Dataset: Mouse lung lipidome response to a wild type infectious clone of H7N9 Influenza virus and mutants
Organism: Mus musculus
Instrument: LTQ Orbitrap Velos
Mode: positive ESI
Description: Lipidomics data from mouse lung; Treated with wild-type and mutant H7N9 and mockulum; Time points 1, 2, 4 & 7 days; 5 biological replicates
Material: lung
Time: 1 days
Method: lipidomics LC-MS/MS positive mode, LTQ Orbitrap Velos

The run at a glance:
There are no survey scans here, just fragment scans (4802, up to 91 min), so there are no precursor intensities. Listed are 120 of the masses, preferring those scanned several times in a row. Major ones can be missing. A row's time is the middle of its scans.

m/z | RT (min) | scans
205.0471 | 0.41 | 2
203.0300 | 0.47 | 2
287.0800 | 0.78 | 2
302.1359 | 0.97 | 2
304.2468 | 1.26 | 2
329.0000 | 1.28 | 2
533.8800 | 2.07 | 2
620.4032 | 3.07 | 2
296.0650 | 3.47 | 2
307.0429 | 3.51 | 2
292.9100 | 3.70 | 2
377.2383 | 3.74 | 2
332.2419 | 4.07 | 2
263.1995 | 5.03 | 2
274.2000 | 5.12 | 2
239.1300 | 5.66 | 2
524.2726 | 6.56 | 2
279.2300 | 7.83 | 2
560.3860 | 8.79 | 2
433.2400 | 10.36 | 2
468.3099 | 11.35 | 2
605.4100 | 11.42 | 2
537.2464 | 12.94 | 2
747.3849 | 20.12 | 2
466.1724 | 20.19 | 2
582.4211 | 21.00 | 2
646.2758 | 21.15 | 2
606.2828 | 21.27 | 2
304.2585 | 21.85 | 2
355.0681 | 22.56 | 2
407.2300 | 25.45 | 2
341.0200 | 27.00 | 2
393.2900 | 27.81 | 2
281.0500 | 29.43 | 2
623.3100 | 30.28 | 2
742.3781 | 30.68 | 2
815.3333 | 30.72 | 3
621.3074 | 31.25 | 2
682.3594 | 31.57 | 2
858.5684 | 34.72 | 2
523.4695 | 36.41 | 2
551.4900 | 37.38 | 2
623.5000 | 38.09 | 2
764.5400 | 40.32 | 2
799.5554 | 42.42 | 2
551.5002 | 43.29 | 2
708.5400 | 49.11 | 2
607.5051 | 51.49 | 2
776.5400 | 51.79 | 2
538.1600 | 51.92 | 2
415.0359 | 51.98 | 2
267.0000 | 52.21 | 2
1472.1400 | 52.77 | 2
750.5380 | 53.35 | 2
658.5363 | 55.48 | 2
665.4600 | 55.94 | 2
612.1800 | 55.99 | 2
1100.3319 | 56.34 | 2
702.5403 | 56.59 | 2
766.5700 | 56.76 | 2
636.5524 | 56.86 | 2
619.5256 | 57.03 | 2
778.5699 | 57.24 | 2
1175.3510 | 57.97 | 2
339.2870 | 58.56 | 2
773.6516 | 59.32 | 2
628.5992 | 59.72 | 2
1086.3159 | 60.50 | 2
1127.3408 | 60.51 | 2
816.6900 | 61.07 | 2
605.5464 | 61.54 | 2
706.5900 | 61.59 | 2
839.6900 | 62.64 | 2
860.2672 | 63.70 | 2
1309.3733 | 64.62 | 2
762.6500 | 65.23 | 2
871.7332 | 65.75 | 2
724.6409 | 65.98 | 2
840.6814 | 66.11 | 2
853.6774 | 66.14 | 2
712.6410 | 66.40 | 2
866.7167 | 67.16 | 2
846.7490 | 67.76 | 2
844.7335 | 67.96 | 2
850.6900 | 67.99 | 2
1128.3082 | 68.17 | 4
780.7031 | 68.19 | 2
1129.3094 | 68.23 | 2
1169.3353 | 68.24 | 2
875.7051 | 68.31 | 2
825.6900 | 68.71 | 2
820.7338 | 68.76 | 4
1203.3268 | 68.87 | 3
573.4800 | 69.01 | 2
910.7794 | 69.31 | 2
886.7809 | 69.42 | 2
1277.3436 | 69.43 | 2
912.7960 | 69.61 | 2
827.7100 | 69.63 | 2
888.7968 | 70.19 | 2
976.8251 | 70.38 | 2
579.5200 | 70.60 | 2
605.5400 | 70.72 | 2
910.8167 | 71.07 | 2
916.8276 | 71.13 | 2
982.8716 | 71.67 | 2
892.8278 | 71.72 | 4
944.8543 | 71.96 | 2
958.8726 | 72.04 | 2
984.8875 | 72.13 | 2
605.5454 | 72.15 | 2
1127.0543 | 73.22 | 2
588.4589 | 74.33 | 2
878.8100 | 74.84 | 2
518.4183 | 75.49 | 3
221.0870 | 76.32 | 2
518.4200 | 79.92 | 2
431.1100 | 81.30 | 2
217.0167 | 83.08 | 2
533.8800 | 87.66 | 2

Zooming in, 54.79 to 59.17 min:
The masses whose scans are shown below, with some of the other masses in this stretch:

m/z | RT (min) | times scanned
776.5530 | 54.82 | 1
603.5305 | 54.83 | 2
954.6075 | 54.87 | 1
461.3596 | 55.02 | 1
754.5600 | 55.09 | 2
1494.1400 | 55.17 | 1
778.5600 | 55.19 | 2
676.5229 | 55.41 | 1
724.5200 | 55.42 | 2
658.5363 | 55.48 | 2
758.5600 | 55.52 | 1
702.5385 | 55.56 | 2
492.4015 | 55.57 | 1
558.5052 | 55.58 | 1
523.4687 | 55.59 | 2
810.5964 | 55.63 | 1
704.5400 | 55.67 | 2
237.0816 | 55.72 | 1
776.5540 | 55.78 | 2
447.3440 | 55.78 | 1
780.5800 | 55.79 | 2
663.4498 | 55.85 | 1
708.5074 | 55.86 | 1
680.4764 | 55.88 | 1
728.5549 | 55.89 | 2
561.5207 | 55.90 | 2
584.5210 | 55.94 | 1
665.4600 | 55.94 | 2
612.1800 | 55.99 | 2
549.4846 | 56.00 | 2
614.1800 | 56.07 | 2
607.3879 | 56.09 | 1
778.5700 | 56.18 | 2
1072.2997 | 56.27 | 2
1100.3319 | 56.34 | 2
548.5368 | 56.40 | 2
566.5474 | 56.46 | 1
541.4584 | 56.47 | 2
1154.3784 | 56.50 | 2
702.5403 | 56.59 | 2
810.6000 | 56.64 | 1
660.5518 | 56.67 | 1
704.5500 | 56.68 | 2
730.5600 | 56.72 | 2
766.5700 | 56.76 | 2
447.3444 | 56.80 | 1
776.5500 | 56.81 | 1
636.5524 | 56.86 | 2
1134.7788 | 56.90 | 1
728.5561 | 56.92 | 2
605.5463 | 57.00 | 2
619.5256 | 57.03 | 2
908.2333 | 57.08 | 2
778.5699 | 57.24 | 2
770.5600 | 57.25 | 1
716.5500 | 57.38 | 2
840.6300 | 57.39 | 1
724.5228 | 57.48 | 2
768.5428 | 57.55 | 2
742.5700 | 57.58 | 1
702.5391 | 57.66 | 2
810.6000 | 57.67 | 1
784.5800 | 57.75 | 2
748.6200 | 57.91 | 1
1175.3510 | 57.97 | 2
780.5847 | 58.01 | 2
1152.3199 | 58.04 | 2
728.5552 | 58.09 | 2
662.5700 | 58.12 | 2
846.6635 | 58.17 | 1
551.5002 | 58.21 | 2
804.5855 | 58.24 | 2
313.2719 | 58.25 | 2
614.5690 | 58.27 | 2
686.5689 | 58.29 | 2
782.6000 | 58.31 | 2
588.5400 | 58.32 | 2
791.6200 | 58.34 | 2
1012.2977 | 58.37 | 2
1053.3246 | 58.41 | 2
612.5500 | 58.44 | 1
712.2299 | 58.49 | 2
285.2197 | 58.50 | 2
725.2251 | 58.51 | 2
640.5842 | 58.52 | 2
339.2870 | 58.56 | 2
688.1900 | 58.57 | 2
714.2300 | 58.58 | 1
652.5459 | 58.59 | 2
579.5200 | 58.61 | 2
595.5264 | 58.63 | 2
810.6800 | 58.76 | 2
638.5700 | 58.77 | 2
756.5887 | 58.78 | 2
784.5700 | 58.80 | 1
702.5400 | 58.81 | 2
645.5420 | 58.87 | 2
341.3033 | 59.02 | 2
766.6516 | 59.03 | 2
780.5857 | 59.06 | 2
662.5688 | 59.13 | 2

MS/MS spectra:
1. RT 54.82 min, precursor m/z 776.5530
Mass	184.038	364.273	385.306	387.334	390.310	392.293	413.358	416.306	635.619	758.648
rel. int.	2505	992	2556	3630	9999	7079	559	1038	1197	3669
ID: Ion formula probably C45H79NO7P+. (p = 0.63).
Assigned peaks: 392.293: C27H38NO+; 390.310: C21H45NO3P+; 184.038: C11H6NO2+

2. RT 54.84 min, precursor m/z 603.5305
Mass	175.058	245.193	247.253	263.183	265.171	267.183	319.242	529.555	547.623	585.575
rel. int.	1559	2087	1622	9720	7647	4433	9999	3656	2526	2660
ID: Composition C39H71O4+; not identified further. This scan alone may not settle the call.

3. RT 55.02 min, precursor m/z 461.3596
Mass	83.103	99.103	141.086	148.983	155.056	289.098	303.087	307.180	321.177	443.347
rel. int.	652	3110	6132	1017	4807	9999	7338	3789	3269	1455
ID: Ion formula probably C29H49O4+. This scan alone may not settle the call. Some main peaks are unassigned, so the spectrum may be mixed.

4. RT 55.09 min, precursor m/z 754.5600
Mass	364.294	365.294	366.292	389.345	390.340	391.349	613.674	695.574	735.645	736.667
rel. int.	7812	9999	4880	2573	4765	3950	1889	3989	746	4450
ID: Candidate ion formulas, none certain: C43H82NO5P2+ 0.13.

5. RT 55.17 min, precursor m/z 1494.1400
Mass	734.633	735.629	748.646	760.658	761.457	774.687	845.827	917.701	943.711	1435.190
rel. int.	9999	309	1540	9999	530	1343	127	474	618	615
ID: Ion formula probably C80H164N2NaO16P2+. Another ion of the same compound would help confirm this. Some main peaks are unassigned, so the spectrum may be mixed.

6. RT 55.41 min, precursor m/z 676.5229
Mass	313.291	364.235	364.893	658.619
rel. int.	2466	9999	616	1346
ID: Composition C37H75NO7P+; not identified further. (p = 0.91) Class: Glycerophospholipids. This scan alone may not settle the call.

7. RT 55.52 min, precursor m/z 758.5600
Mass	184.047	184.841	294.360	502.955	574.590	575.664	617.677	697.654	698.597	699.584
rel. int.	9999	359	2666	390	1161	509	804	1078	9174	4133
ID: Ion formula probably C40H82NNaO8P+. Another ion of the same compound would help confirm this.

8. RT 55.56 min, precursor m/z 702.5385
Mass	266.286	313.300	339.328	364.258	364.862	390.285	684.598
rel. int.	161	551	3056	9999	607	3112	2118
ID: Ion formula probably C39H77NO7P+. (p = 0.85). Class: Glycerophospholipids.
Assigned peaks: 364.258: C18H39NO4P+

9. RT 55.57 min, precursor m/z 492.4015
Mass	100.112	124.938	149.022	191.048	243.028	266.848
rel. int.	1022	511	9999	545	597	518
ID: Ion formula probably C30H54NO4+. (p = 0.69).
Assigned peaks: 149.022: C8H5O3+; 100.112: C6H14N+

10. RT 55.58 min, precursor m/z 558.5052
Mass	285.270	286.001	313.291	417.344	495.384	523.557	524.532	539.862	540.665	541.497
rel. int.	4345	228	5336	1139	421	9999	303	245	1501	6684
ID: Ion formula probably C33H68NO5+. This scan alone may not settle the call. Some main peaks are unassigned, so the spectrum may be mixed.

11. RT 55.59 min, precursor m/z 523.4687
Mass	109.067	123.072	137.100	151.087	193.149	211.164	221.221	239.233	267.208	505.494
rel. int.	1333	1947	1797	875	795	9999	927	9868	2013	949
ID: Composition C33H63O4+; not identified further. This scan alone may not settle the call. Some main peaks are unassigned, so the spectrum may be mixed.

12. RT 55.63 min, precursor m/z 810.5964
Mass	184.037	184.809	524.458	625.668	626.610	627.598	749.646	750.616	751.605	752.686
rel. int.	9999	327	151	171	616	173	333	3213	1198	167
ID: Composition C46H85NO8P+; not identified further.

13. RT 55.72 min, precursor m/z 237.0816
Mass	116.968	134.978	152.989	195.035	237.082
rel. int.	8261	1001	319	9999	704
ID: Reads as inorganic or metal-containing ion. (p = 0.93)

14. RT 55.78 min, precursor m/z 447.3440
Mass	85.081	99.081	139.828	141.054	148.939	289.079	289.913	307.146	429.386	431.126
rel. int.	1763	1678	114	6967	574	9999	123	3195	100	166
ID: Ion formula probably C28H47O4+. Some main peaks are unassigned, so the spectrum may be mixed.

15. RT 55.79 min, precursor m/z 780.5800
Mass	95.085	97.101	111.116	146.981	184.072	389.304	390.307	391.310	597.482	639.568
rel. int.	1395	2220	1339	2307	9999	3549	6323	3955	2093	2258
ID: Small ions: 111.116 C8H15+, 97.101 C7H13+, 95.085 C7H11+.

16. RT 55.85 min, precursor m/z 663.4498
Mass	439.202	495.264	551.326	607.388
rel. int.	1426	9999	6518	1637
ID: Likely Tris(2,4-di-tert-butylphenyl)phosphate, CC(C)(C)c1ccc(OP(=O)(Oc2ccc(C(C)(C)C)cc2C(C)(C)C)Oc2ccc(C(C)(C)C)cc2C(C)(C)C)c(C(C)(C)C)c1 (C42H63O4P, [M+H]+). (p = 0.80). Class: Organic phosphoric acids and derivatives.
Assigned peaks: 607.388: C38H56O4P+ (C4H8 lost); 551.326: C34H48O4P+; 495.264: C30H40O4P+; 439.202: C26H32O4P+
Candidates for C42H63O4P [M+H]+, with the chance of each: 0.80 Tris(2,4-di-tert-butylphenyl)phosphate, CC(C)(C)c1ccc(OP(=O)(Oc2ccc(C(C)(C)C)cc2C(C)(C)C)Oc2ccc(C(C)(C)C)cc2C(C)(C)C)c(C(C)(C)C)c1; 0.04 tris(3,5-ditert-butylphenyl) phosphate, CC(C)(C)c1cc(OP(=O)(Oc2cc(C(C)(C)C)cc(C(C)(C)C)c2)Oc2cc(C(C)(C)C)cc(C(C)(C)C)c2)cc(C(C)(C)C)c1; 0.16 other

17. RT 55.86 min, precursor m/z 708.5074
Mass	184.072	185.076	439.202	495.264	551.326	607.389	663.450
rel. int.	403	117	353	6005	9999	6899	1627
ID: Losses from the precursor: C2H7N to 663.450. Candidate ion formulas, none certain: C44H71NO4P+ 0.11.

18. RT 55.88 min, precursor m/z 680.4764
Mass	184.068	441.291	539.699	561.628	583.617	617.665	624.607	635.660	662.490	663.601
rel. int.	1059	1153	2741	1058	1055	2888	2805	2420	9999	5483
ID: Ion formula probably C42H67NO4P+. Another ion of the same compound would help confirm this. Some main peaks are unassigned, so the spectrum may be mixed.

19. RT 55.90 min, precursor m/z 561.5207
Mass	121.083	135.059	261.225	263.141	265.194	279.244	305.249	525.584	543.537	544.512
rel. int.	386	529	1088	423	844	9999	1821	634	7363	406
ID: Ion formula probably C37H69O3+. This scan alone may not settle the call. Some main peaks are unassigned, so the spectrum may be mixed.

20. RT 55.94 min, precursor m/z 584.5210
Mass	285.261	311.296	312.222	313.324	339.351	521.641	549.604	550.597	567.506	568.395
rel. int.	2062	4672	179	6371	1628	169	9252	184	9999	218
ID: Ion formula probably C35H70NO5+. This scan alone may not settle the call. Some main peaks are unassigned, so the spectrum may be mixed.

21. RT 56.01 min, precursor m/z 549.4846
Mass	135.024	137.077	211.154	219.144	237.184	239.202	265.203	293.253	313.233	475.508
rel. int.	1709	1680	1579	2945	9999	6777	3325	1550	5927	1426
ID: Composition C35H65O4+; not identified further. This scan alone may not settle the call.

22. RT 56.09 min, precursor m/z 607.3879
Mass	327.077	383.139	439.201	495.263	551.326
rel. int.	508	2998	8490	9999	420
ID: Likely formula C38H55O4P ([M+H]+, ion C38H56O4P+). (p = 0.88). Class: Organic phosphoric acids and derivatives.
Assigned peaks: 551.326: C34H48O4P+ (C4H8 lost); 495.263: C30H40O4P+; 439.201: C26H32O4P+; 383.139: C22H24O4P+; 327.077: C18H16O4P+
Candidates for C38H55O4P [M+H]+, with the chance of each: 0.16 CC(C)(C)c1ccc(OP(=O)(Oc2ccc(C(C)(C)C)cc2C(C)(C)C)Oc2ccc(C(C)(C)C)cc2C(C)(C)C)cc1 (in silico); 0.04 (2-tert-butylphenyl) bis(2,4-ditert-butylphenyl) phosphate, CC(C)(C)c1ccc(OP(=O)(Oc2ccccc2C(C)(C)C)Oc2ccc(C(C)(C)C)cc2C(C)(C)C)c(C(C)(C)C)c1; 0.80 other

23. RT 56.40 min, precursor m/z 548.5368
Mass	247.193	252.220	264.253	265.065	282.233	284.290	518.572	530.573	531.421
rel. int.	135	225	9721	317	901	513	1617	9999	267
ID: Composition C36H70NO2+; not identified further. This scan alone may not settle the call. Some main peaks are unassigned, so the spectrum may be mixed.

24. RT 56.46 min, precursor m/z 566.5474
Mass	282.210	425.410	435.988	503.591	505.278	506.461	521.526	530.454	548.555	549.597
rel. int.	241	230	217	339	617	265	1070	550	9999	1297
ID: Ion formula probably C36H72NO3+.

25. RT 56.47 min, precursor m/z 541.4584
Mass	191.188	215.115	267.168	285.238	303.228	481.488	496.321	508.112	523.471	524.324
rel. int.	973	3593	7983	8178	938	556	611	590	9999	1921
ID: Composition C36H61O3+; not identified further. This scan alone may not settle the call. Some main peaks are unassigned, so the spectrum may be mixed.

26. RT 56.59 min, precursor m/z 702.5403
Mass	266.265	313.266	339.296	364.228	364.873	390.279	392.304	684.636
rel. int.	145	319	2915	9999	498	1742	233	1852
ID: Ion formula probably C39H77NO7P+. This scan alone may not settle the call.

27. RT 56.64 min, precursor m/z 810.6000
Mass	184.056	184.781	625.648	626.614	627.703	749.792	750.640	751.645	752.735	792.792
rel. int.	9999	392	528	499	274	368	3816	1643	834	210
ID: Ion formula probably C46H85NO8P+. This scan alone may not settle the call. Some main peaks are unassigned, so the spectrum may be mixed.

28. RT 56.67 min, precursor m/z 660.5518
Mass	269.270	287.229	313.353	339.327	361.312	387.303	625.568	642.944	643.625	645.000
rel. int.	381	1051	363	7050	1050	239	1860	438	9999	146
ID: Ion formula probably C41H74NO5+. This scan alone may not settle the call. Some main peaks are unassigned, so the spectrum may be mixed.

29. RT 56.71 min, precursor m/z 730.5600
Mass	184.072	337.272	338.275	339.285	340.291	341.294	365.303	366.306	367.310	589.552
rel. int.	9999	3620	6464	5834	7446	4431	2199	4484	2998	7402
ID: Ion formula probably C41H79NO7P+. What was isolated is the M+2 isotope of that ion. (p = 0.52)

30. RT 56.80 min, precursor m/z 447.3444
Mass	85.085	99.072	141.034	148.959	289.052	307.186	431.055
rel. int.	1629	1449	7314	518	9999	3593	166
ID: Likely formula C28H46O4 ([M+H]+, ion C28H47O4+). Some main peaks are unassigned, so the spectrum may be mixed.

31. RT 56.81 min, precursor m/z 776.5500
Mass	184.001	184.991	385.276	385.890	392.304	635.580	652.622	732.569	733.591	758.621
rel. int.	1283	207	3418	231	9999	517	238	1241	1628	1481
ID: Ion formula probably C45H79NO7P+. This scan alone may not settle the call. (p = 0.65).
Assigned peaks: 732.569: C44H79NO5P+ (CO2 lost); 385.276: C28H35N+•

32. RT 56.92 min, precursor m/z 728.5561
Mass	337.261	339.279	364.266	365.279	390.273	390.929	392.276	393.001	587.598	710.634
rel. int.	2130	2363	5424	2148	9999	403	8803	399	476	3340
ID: Ion formula probably C41H79NO7P+.

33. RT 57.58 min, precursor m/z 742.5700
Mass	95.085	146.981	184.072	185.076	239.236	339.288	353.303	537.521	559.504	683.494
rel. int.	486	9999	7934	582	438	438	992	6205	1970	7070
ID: Ion formula probably C40H82NNaO7P+. (p = 0.71). Class: Glycerophospholipids.
Assigned peaks: 683.494: C37H73NaO7P+ (C3H9N lost); 537.521: C35H69O3+; 353.303: C22H41O3+; 339.288: C21H39O3+; 239.236: C16H31O+; 146.981: C2H5NaO4P+; 95.085: C7H11+

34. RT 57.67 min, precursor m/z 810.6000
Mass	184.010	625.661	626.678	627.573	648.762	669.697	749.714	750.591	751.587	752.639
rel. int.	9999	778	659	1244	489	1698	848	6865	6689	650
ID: Composition C46H85NO8P+; not identified further. (p = 0.92). Class: Glycerophospholipids.
Assigned peaks: 751.587: C44H82NO6P+•; 750.591: C45H83O6P+•; 627.573: C45H73N+•; 625.661: C45H85+

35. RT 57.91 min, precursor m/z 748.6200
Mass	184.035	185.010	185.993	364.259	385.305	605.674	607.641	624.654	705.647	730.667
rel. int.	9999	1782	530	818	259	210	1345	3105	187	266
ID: Candidate ion formulas, none certain: C42H87NO7P+ 0.11.

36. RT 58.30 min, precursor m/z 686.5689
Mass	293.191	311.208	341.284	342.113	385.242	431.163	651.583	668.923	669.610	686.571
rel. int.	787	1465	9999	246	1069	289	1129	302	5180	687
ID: Ion formula probably C43H76NO5+.
Assigned peaks: 686.571: precursor; 341.284: C24H37O+; 311.208: C17H29NO4+•

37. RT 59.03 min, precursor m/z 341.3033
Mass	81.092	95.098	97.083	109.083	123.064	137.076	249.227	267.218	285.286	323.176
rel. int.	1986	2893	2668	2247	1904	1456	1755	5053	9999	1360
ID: Composition C21H41O3+; not identified further. This scan alone may not settle the call. Some main peaks are unassigned, so the spectrum may be mixed.

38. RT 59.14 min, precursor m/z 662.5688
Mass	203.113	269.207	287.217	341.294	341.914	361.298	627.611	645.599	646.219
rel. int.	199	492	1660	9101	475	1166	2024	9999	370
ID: Composition C41H76NO5+; not identified further. This scan alone may not settle the call. Some main peaks are unassigned, so the spectrum may be mixed.

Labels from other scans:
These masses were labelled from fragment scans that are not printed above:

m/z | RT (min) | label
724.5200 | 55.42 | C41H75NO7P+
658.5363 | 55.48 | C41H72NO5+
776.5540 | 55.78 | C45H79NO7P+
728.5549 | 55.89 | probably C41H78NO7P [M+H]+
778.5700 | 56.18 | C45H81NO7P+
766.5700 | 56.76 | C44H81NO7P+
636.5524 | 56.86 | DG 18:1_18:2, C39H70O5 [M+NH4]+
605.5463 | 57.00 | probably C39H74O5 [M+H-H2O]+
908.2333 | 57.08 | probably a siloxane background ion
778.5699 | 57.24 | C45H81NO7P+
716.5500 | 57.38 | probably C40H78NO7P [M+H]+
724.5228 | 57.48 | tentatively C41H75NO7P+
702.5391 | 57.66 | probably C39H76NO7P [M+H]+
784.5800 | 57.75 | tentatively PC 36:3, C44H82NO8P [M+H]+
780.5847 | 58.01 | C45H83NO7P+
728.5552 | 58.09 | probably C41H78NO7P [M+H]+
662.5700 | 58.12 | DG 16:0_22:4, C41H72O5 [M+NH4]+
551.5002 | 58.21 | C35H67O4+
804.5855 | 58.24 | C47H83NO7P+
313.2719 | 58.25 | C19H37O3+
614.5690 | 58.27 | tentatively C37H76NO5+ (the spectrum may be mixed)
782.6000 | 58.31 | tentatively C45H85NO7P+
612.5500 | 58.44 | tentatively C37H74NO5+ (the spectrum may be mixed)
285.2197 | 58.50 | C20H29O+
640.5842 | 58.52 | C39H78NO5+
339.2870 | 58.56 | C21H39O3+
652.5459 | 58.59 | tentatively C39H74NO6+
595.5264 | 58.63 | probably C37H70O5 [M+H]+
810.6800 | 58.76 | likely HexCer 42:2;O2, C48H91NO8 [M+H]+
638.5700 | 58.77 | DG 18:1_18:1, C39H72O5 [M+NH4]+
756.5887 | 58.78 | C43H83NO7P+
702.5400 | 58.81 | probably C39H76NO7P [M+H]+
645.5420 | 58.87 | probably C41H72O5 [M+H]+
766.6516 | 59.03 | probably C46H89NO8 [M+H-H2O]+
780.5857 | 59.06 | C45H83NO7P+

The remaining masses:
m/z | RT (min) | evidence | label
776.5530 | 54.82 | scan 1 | tentatively C45H79NO7P+
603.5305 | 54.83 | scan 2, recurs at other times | probably C39H71O4+ (perhaps background, or a peak's tail)
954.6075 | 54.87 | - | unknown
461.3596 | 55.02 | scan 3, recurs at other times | tentatively C29H49O4+ (the spectrum may be mixed) (perhaps background, or a peak's tail)
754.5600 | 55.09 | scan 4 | unknown
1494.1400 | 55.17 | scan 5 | tentatively C80H164N2NaO16P2+ (the spectrum may be mixed)
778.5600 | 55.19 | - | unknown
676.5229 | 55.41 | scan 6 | probably C37H75NO7P+
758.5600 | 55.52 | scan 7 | tentatively C40H82NNaO8P+
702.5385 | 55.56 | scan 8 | tentatively C39H77NO7P+
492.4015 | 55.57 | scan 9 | tentatively C30H54NO4+
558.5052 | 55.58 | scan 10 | tentatively C33H68NO5+ (the spectrum may be mixed)
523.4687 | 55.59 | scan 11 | probably C33H63O4+ (the spectrum may be mixed)
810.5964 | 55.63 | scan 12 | probably C46H85NO8P+
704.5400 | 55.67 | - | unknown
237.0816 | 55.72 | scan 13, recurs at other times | probably an inorganic or metal-containing ion (perhaps background, or a peak's tail)
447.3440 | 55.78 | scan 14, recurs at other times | tentatively C28H47O4+ (the spectrum may be mixed) (perhaps background, or a peak's tail)
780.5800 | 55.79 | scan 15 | unknown
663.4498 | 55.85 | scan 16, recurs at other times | likely Tris(2,4-di-tert-butylphenyl)phosphate, C42H63O4P [M+H]+, usually a lab contaminant (perhaps background, or a peak's tail)
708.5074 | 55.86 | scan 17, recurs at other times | unknown (perhaps background, or a peak's tail)
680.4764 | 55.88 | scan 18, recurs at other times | tentatively C42H67NO4P+ (the spectrum may be mixed) (perhaps background, or a peak's tail)
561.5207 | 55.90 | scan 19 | tentatively C37H69O3+ (the spectrum may be mixed)
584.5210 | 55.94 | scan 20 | tentatively C35H70NO5+ (the spectrum may be mixed)
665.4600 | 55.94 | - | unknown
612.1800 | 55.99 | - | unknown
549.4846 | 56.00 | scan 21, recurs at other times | probably C35H65O4+ (perhaps background, or a peak's tail)
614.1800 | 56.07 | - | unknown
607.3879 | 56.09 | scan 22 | probably C38H55O4P [M+H]+
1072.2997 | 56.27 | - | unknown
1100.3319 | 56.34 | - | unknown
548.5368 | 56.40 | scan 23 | probably C36H70NO2+ (the spectrum may be mixed)
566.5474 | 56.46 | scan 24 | tentatively C36H72NO3+
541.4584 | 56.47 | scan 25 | probably C36H61O3+ (the spectrum may be mixed)
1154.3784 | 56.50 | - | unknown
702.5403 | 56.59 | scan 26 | tentatively C39H77NO7P+
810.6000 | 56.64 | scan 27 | tentatively C46H85NO8P+ (the spectrum may be mixed)
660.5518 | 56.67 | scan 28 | tentatively C41H74NO5+ (the spectrum may be mixed)
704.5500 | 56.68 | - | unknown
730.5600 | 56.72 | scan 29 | perhaps an isotope peak of C41H79NO7P+
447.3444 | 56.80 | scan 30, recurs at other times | probably C28H46O4 [M+H]+ (the spectrum may be mixed) (perhaps background, or a peak's tail)
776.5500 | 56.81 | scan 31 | tentatively C45H79NO7P+
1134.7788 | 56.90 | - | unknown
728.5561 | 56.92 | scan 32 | tentatively C41H79NO7P+
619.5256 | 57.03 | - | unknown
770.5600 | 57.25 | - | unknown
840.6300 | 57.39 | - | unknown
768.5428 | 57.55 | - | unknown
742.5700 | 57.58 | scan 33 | tentatively C40H82NNaO7P+
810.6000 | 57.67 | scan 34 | C46H85NO8P+
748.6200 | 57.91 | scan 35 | unknown
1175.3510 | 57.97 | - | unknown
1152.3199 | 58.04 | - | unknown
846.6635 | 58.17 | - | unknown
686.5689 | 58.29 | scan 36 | tentatively C43H76NO5+
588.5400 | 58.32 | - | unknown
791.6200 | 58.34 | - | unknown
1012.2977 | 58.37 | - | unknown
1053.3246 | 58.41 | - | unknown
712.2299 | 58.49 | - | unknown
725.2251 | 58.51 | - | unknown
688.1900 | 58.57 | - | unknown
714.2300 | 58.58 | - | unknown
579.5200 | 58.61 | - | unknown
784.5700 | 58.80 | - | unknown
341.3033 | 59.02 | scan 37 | probably C21H41O3+ (the spectrum may be mixed)
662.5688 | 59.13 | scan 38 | probably C41H76NO5+ (the spectrum may be mixed)